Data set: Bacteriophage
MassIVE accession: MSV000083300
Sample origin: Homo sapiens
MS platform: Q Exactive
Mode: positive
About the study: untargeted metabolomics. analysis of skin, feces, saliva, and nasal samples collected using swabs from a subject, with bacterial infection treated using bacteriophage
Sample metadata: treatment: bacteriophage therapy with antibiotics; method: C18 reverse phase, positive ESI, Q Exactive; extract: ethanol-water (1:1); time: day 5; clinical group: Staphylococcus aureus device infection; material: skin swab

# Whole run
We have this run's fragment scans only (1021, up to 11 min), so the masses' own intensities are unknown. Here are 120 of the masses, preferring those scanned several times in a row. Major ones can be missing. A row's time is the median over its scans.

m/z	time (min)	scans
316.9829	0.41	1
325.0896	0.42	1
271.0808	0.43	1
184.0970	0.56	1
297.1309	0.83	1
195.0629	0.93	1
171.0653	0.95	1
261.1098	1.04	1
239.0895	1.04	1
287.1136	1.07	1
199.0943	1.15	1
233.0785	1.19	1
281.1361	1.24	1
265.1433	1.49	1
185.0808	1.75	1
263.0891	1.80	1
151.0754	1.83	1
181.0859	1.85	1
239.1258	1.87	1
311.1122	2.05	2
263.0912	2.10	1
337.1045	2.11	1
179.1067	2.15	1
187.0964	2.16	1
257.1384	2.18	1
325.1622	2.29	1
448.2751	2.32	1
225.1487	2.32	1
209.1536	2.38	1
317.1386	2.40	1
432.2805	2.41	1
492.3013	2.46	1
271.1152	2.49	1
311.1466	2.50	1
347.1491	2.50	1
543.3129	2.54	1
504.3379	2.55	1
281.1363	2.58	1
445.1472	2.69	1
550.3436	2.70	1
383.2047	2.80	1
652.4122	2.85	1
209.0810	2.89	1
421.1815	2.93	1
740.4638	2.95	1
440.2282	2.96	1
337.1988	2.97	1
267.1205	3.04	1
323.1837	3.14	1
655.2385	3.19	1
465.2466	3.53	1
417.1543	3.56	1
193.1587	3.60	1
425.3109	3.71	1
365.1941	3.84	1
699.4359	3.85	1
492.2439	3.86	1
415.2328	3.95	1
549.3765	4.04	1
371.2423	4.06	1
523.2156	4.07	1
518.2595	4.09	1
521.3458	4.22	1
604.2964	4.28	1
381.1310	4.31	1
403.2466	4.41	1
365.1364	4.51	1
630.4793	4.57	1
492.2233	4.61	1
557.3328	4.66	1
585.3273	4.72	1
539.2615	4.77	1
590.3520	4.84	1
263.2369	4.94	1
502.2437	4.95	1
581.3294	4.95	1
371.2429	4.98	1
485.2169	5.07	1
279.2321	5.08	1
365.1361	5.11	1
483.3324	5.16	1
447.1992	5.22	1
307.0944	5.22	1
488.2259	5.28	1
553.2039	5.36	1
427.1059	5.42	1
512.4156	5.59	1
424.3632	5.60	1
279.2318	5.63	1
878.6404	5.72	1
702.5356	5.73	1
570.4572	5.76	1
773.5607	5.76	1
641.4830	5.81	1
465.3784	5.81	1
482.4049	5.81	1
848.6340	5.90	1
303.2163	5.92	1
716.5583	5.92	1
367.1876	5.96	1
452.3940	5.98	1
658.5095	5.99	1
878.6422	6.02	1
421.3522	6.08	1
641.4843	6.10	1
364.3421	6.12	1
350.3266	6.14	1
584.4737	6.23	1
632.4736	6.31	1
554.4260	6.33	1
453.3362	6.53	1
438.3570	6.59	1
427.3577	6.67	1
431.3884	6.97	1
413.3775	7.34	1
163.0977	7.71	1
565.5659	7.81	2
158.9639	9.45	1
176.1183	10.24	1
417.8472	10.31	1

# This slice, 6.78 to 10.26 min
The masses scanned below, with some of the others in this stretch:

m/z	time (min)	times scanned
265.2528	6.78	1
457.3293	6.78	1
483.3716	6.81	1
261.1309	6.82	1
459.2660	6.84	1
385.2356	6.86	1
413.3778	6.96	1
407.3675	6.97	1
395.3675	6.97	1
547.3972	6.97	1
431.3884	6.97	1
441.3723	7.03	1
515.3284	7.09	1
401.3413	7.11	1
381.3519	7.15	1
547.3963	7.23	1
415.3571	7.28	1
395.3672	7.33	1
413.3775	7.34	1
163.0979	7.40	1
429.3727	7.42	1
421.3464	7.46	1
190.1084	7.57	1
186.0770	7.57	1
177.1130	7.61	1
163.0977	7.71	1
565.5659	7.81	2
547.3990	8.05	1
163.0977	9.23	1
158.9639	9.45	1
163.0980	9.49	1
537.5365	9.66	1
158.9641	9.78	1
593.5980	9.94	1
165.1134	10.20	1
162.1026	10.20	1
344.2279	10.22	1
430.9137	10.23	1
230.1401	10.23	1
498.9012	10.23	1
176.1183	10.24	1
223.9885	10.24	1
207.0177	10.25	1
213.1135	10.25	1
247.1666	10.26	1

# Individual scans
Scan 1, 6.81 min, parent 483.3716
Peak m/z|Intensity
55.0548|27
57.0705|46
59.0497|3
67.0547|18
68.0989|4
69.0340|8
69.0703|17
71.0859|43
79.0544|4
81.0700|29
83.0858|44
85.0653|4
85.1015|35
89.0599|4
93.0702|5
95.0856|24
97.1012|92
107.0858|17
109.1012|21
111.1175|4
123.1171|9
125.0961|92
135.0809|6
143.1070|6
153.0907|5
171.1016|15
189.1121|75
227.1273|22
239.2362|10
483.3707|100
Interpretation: Low-mass fragments fit 171.1016 C9H15O3+, 143.1070 C8H15O2+, 135.0809 C9H11O+, 125.0961 C8H13O+, 123.1171 C9H15+, 109.1012 C8H13+, 107.0858 C8H11+, 97.1012 C7H13+, 95.0856 C7H11+, 93.0702 C7H9+, 85.1015 C6H13+, 83.0858 C6H11+, 81.0700 C6H9+, 71.0859 C5H11+, 69.0703 C5H9+, 69.0340 C4H5O+, 67.0547 C5H7+, 57.0705 C4H9+. No formula scored well. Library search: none.

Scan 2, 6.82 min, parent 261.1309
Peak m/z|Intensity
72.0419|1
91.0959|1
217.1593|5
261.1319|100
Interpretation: Ion formula C10H22NaO6+; adduct and structure open. Another ion of the same compound would help confirm this.

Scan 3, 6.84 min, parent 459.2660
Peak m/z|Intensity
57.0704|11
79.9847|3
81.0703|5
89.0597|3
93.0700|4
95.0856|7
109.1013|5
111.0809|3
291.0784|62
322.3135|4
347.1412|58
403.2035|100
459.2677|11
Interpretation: Ion formula probably C27H40O4P+.
Peak assignments:
459.2677 C27H40O4P+ (precursor)
403.2035 C23H32O4P+ (loss of C4H8)
347.1412 C19H24O4P+
291.0784 C15H16O4P+
109.1013 C8H13+
95.0856 C7H11+
93.0700 C7H9+
81.0703 C6H9+
57.0704 C4H9+

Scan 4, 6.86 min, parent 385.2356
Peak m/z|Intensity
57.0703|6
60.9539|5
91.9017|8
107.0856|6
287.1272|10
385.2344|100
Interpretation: Ion formula probably C22H34NaO4+. This scan alone may not settle the call.

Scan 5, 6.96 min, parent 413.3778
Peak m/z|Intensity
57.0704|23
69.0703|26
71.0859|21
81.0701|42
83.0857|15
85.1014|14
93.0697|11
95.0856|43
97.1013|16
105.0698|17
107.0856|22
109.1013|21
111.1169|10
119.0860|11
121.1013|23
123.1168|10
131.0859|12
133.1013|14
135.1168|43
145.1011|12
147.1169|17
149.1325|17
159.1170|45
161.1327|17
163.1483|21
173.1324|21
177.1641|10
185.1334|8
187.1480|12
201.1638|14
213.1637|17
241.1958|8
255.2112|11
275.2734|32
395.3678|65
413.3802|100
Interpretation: Level 3: related to the [M+H-H2O]+ ion of 7alpha-Hydroxycholesterol, CC(C)CCCC(C)C1CCC2C3C(O)C=C4CC(O)CCC4(C)C3CCC12C, with +C2H4 (+28.0313 Da). Ion formula C29H49O+.
Peak assignments:
413.3802 C29H49O+ (precursor)
395.3678 C29H47+ (loss of H2O)
255.2112 C19H27+
241.1958 C18H25+
213.1637 C16H21+
201.1638 C15H21+
187.1480 C14H19+
185.1334 C14H17+
177.1641 C13H21+
173.1324 C13H17+
163.1483 C12H19+
161.1327 C12H17+
159.1170 C12H15+
149.1325 C11H17+
147.1169 C11H15+
145.1011 C11H13+
135.1168 C10H15+
133.1013 C10H13+
131.0859 C10H11+
123.1168 C9H15+
121.1013 C9H13+
119.0860 C9H11+
111.1169 C8H15+
109.1013 C8H13+
107.0856 C8H11+
105.0698 C8H9+
97.1013 C7H13+
95.0856 C7H11+
93.0697 C7H9+
85.1014 C6H13+
83.0857 C6H11+
81.0701 C6H9+
71.0859 C5H11+
69.0703 C5H9+
57.0704 C4H9+

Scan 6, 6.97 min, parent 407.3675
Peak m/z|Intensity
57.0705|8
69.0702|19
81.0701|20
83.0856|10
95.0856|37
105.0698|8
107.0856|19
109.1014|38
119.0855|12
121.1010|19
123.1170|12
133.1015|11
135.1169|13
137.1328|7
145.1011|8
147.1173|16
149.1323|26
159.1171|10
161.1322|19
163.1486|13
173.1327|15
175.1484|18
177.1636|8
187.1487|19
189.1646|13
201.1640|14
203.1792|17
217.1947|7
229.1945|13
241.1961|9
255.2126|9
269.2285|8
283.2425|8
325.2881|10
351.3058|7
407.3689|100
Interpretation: Ion formula C30H47+; adduct and structure open.
Peak assignments:
407.3689 C30H47+ (precursor)
351.3058 C26H39+ (loss of C4H8)
283.2425 C21H31+
241.1961 C18H25+
229.1945 C17H25+
217.1947 C16H25+
203.1792 C15H23+
201.1640 C15H21+
189.1646 C14H21+
187.1487 C14H19+
177.1636 C13H21+
175.1484 C13H19+
173.1327 C13H17+
163.1486 C12H19+
161.1322 C12H17+
159.1171 C12H15+
149.1323 C11H17+
147.1173 C11H15+
145.1011 C11H13+
137.1328 C10H17+
135.1169 C10H15+
133.1015 C10H13+
123.1170 C9H15+
121.1010 C9H13+
119.0855 C9H11+
109.1014 C8H13+
107.0856 C8H11+
105.0698 C8H9+
95.0856 C7H11+
83.0856 C6H11+
81.0701 C6H9+
69.0702 C5H9+
57.0705 C4H9+

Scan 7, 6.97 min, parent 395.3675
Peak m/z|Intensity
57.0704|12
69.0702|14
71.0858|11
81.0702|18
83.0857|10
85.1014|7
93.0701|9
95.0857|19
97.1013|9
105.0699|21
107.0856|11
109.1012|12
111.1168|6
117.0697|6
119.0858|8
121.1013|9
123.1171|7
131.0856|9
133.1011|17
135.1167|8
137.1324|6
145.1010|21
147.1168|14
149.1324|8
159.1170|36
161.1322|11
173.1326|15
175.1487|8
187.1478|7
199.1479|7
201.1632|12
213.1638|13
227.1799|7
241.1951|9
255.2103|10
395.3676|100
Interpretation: Likely formula C29H50O2 ([M+H-2H2O]+, ion C29H47+). Class: Steroids and steroid derivatives.
Peak assignments:
395.3676 C29H47+ (precursor)
255.2103 C19H27+
241.1951 C18H25+
227.1799 C17H23+
213.1638 C16H21+
201.1632 C15H21+
199.1479 C15H19+
187.1478 C14H19+
175.1487 C13H19+
173.1326 C13H17+
161.1322 C12H17+
159.1170 C12H15+
149.1324 C11H17+
147.1168 C11H15+
145.1010 C11H13+
137.1324 C10H17+
135.1167 C10H15+
133.1011 C10H13+
131.0856 C10H11+
123.1171 C9H15+
121.1013 C9H13+
119.0858 C9H11+
117.0697 C9H9+
111.1168 C8H15+
109.1012 C8H13+
107.0856 C8H11+
105.0699 C8H9+
97.1013 C7H13+
95.0857 C7H11+
93.0701 C7H9+
85.1014 C6H13+
83.0857 C6H11+
81.0702 C6H9+
71.0858 C5H11+
69.0702 C5H9+
57.0704 C4H9+

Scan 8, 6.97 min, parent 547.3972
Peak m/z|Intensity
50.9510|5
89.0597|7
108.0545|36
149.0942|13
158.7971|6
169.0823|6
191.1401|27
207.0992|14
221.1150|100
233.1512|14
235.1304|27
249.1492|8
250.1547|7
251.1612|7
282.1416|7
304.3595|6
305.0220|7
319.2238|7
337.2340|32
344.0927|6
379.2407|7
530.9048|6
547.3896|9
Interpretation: Ion formula probably C31H56NaO6+. Another ion of the same compound would help confirm this.
Peak assignments:
319.2238 C18H32NaO3+
251.1612 C13H24NaO3+
249.1492 C15H21O3+
235.1304 C12H20NaO3+
233.1512 C13H22NaO2+
221.1150 C11H18NaO3+
207.0992 C10H16NaO3+
191.1401 C11H20NaO+
149.0942 C8H14NaO+

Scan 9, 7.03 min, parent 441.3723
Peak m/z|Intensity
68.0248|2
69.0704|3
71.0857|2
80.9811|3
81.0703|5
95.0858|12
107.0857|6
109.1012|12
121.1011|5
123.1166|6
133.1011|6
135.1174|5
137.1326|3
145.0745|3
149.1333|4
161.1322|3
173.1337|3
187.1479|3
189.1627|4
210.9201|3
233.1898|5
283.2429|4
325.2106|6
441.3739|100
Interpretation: Ion formula C30H49O2+; adduct and structure open.
Structure candidates for C30H48O2 [M+H]+, most likely first:
11-oxo-beta-amyrin, CC1(C)CCC2(C)CCC3(C)C(=CC(=O)C4C5(C)CCC(O)C(C)(C)C5CCC43C)C2C1, p=9%
11-oxo-alpha-amyrin, CC1CCC2(C)CCC3(C)C(=CC(=O)C4C5(C)CCC(O)C(C)(C)C5CCC43C)C2C1C, p=4%
something else, p=87%
Peak assignments:
441.3739 C30H49O2+ (precursor)
283.2429 C21H31+
233.1898 C16H25O+
187.1479 C14H19+
161.1322 C12H17+
149.1333 C11H17+
137.1326 C10H17+
135.1174 C10H15+
133.1011 C10H13+
123.1166 C9H15+
121.1011 C9H13+
109.1012 C8H13+
107.0857 C8H11+
95.0858 C7H11+
81.0703 C6H9+
71.0857 C5H11+
69.0704 C5H9+

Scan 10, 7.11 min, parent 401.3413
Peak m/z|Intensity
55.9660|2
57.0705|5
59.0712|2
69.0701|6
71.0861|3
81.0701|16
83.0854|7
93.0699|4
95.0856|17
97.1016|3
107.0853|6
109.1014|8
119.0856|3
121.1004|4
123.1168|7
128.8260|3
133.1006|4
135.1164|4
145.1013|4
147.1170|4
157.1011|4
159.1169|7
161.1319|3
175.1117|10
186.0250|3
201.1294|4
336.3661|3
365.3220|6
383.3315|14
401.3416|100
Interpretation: Ion formula C27H45O2+; adduct and structure open. Class: Steroids and steroid derivatives.
Peak assignments:
401.3416 C27H45O2+ (precursor)
383.3315 C27H43O+ (loss of H2O)
175.1117 C12H15O+
161.1319 C12H17+
159.1169 C12H15+
157.1011 C12H13+
147.1170 C11H15+
145.1013 C11H13+
135.1164 C10H15+
133.1006 C10H13+
123.1168 C9H15+
121.1004 C9H13+
119.0856 C9H11+
109.1014 C8H13+
107.0853 C8H11+
97.1016 C7H13+
95.0856 C7H11+
93.0699 C7H9+
83.0854 C6H11+
81.0701 C6H9+
71.0861 C5H11+
69.0701 C5H9+
57.0705 C4H9+

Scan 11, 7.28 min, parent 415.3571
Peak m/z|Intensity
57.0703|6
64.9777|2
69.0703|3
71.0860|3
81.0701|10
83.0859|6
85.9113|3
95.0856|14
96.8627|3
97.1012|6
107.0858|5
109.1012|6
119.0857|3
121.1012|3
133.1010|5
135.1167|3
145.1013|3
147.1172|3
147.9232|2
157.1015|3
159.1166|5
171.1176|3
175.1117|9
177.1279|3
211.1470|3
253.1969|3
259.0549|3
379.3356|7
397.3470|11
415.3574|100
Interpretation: Likely formula C28H46O2 ([M+H]+, ion C28H47O2+). Class: Steroids and steroid derivatives.
Structure candidates for C28H46O2 [M+H]+, most likely first:
CC(C)C(C)CCC(C)C1CCC2C3C(C=O)=C4CC(O)CCC4(C)C3CCC12C, p=15%
7-Ketocampesterol, CC(C)C(C)CCC(C)C1CCC2C3C(=O)C=C4CC(O)CCC4(C)C3CCC12C, p=6%
CCC(CCCC1CCC2C3C(=O)C=C4CC(O)CCC4(C)C3CCC12C)C(C)C, p=5%
CC(C)CCCC(C)C1CCC2C3C(=O)C=C4C(C)(C)OCCC4(C)C3CCC12C, p=4%
something else, p=70%
Peak assignments:
415.3574 C28H47O2+ (precursor)
397.3470 C28H45O+ (loss of H2O)
379.3356 C28H43+ (loss of 2 H2O)
177.1279 C12H17O+
175.1117 C12H15O+
171.1176 C13H15+
159.1166 C12H15+
157.1015 C12H13+
147.1172 C11H15+
145.1013 C11H13+
135.1167 C10H15+
133.1010 C10H13+
121.1012 C9H13+
119.0857 C9H11+
109.1012 C8H13+
107.0858 C8H11+
97.1012 C7H13+
95.0856 C7H11+
83.0859 C6H11+
81.0701 C6H9+
71.0860 C5H11+
69.0703 C5H9+
57.0703 C4H9+

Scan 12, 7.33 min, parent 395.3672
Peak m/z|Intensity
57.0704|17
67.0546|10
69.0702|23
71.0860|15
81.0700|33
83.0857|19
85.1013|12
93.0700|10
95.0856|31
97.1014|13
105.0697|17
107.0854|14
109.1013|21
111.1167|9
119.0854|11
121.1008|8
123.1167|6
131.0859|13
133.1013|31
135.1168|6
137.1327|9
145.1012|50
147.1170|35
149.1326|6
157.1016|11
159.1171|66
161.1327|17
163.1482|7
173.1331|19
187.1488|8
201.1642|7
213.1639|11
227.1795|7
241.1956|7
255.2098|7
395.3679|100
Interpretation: Ion formula C29H47+; adduct and structure open. Class: Steroids and steroid derivatives.
Peak assignments:
395.3679 C29H47+ (precursor)
241.1956 C18H25+
227.1795 C17H23+
213.1639 C16H21+
201.1642 C15H21+
187.1488 C14H19+
173.1331 C13H17+
163.1482 C12H19+
161.1327 C12H17+
159.1171 C12H15+
157.1016 C12H13+
149.1326 C11H17+
147.1170 C11H15+
145.1012 C11H13+
137.1327 C10H17+
135.1168 C10H15+
133.1013 C10H13+
131.0859 C10H11+
123.1167 C9H15+
121.1008 C9H13+
119.0854 C9H11+
111.1167 C8H15+
109.1013 C8H13+
107.0854 C8H11+
105.0697 C8H9+
97.1014 C7H13+
95.0856 C7H11+
93.0700 C7H9+
85.1013 C6H13+
83.0857 C6H11+
81.0700 C6H9+
71.0860 C5H11+
69.0702 C5H9+
67.0546 C5H7+
57.0704 C4H9+

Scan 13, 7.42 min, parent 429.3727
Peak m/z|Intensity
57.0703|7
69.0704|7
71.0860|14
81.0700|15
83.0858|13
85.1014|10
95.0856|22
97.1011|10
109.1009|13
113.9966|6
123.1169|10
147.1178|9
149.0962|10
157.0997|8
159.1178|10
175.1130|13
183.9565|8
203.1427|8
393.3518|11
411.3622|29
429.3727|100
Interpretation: Ion formula C29H49O2+; adduct and structure open. Class: Steroids and steroid derivatives.
Peak assignments:
429.3727 C29H49O2+ (precursor)
411.3622 C29H47O+ (loss of H2O)
393.3518 C29H45+ (loss of 2 H2O)
203.1427 C14H19O+
159.1178 C12H15+
149.0962 C10H13O+
147.1178 C11H15+
123.1169 C9H15+
109.1009 C8H13+
97.1011 C7H13+
95.0856 C7H11+
85.1014 C6H13+
83.0858 C6H11+
81.0700 C6H9+
71.0860 C5H11+
69.0704 C5H9+
57.0703 C4H9+

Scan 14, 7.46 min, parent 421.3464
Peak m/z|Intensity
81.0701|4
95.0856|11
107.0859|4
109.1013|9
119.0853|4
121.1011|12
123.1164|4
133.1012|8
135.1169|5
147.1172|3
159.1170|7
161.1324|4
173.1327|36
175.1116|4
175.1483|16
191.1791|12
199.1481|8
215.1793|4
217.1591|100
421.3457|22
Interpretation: Ion formula C30H45O+; adduct and structure open. Class: Prenol lipids.
Peak assignments:
421.3457 C30H45O+ (precursor)
217.1591 C15H21O+
199.1481 C15H19+
191.1791 C14H23+
175.1483 C13H19+
173.1327 C13H17+
159.1170 C12H15+
135.1169 C10H15+
133.1012 C10H13+
121.1011 C9H13+
109.1013 C8H13+
107.0859 C8H11+
95.0856 C7H11+

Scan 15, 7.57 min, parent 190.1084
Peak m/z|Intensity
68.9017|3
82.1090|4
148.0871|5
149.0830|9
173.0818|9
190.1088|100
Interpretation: Ion formula probably C9H12N5+.
Structure candidates for C9H11N5 [M+H]+, most likely first:
2-(6-methyl-1H-benzimidazol-2-yl)guanidine, Cc1ccc2nc(N=C(N)N)[nH]c2c1, p=14%
something else, p=86%
Peak assignments:
190.1088 C9H12N5+ (precursor)
173.0818 C9H9N4+ (loss of NH3)
149.0830 C7H9N4+ (loss of C2H3N)
148.0871 C8H10N3+ (loss of CH2N2)

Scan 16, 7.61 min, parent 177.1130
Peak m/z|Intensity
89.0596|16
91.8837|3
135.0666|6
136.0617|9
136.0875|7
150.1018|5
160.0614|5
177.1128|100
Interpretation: Possibly a dimer of the ion at 89.0596. Mass differences fit HCN to 150.1018, C3H6 to 135.0666. Low-mass fragments fit 136.0875 C7H10N3+, 135.0666 C6H7N4+, 89.0596 C4H9O2+. Often a marker: 89.0596 (polyethylene glycol unit); isomers are possible. No formula scored well. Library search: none.

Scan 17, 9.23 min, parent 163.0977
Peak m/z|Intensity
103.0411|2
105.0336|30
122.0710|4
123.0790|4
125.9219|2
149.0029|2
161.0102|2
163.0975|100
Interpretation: Ion formula probably C8H11N4+.

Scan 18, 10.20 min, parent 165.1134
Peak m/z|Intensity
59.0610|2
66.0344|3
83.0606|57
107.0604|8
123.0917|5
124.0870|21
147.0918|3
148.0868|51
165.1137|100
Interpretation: Ion formula C8H13N4+; adduct and structure open.
Peak assignments:
165.1137 C8H13N4+ (precursor)
148.0868 C8H10N3+ (loss of NH3)
124.0870 C6H10N3+ (loss of C2H3N)
123.0917 C7H11N2+ (loss of CH2N2)
107.0604 C6H7N2+ (loss of C2H6N2)
83.0606 C4H7N2+ (loss of C4H6N2)
66.0344 C4H4N+ (loss of C4H9N3)

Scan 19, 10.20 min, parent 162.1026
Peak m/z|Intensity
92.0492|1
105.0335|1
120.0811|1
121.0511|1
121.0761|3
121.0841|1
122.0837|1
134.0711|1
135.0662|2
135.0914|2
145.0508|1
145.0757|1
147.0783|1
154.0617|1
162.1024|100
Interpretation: Ion formula C9H12N3+; adduct and structure open.
Peak assignments:
162.1024 C9H12N3+ (precursor)
147.0783 C8H9N3+•
145.0757 C9H9N2+ (loss of NH3)
135.0914 C8H11N2+ (loss of HCN)
134.0711 C7H8N3+ (loss of C2H4)
122.0837 C7H10N2+•
121.0761 C7H9N2+ (loss of C2H3N)
120.0811 C8H10N+ (loss of CH2N2)
92.0492 C6H6N+ (loss of C3H6N2)

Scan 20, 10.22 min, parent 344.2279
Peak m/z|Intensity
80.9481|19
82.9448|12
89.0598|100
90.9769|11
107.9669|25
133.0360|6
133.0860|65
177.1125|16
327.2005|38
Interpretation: C14H30O8, seen as [M+NH4]+; assigned to heptaethylene glycol, OCCOCCOCCOCCOCCOCCOCCO. Class: Organooxygen compounds.
Structure candidates for C14H30O8 [M+NH4]+, most likely first:
heptaethylene glycol, OCCOCCOCCOCCOCCOCCOCCO, p=92%
something else, p=8%
Peak assignments:
177.1125 C8H17O4+
133.0860 C6H13O3+
89.0598 C4H9O2+

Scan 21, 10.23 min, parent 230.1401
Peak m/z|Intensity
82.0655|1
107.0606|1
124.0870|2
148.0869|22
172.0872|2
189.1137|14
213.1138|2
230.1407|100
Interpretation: Ion formula C12H16N5+; adduct and structure open. Class: Diazines.
Peak assignments:
230.1407 C12H16N5+ (precursor)
213.1138 C12H13N4+ (loss of NH3)
189.1137 C10H13N4+ (loss of C2H3N)
172.0872 C10H10N3+ (loss of C2H6N2)
148.0869 C8H10N3+ (loss of C4H6N2)
124.0870 C6H10N3+
107.0606 C6H7N2+
82.0655 C5H8N+

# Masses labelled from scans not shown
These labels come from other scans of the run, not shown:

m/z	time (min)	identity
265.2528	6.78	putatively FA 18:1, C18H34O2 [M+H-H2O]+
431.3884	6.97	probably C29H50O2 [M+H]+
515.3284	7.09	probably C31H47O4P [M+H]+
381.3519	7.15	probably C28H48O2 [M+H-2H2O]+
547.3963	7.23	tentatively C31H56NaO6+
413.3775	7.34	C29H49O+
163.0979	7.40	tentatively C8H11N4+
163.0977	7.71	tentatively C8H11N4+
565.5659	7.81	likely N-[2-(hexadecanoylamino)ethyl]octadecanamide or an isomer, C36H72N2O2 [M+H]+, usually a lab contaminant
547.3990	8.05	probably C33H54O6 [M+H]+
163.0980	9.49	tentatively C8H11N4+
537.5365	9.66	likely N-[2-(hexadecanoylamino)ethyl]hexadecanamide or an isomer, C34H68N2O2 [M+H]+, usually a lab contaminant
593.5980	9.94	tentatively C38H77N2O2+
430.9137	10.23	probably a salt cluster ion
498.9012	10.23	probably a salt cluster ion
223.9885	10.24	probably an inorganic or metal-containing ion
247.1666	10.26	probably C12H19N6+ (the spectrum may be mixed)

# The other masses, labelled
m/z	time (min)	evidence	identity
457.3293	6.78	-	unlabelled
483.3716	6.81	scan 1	unlabelled
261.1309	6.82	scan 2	probably C10H22NaO6+
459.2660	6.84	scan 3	tentatively C27H40O4P+
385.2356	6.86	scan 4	tentatively C22H34NaO4+
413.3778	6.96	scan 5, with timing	probably [M+H-H2O]+ of the molecule that gives 431.3884 (C29H50O2)
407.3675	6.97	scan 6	C30H47+
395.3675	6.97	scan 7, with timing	probably [M+H-2H2O]+ of the molecule that gives 431.3884 (C29H50O2)
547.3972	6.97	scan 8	tentatively C31H56NaO6+
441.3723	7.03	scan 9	C30H49O2+
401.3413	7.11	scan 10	C27H45O2+
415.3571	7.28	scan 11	probably C28H46O2 [M+H]+
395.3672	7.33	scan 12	C29H47+
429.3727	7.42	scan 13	C29H49O2+
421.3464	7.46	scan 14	C30H45O+
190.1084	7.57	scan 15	tentatively C9H12N5+
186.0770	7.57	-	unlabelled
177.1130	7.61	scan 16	unlabelled
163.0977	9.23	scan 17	tentatively C8H11N4+
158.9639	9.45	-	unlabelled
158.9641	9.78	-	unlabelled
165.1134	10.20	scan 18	C8H13N4+
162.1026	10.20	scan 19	C9H12N3+
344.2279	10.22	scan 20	heptaethylene glycol, C14H30O8 [M+NH4]+, usually a lab contaminant
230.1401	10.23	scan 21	C12H16N5+
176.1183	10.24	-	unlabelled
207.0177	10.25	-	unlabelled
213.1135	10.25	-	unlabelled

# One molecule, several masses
- At 6.97 min, 3 masses probably come from one molecule, C29H50O2: 431.3884 [M+H]+, 413.3778 [M+H-H2O]+ and 395.3675 [M+H-2H2O]+.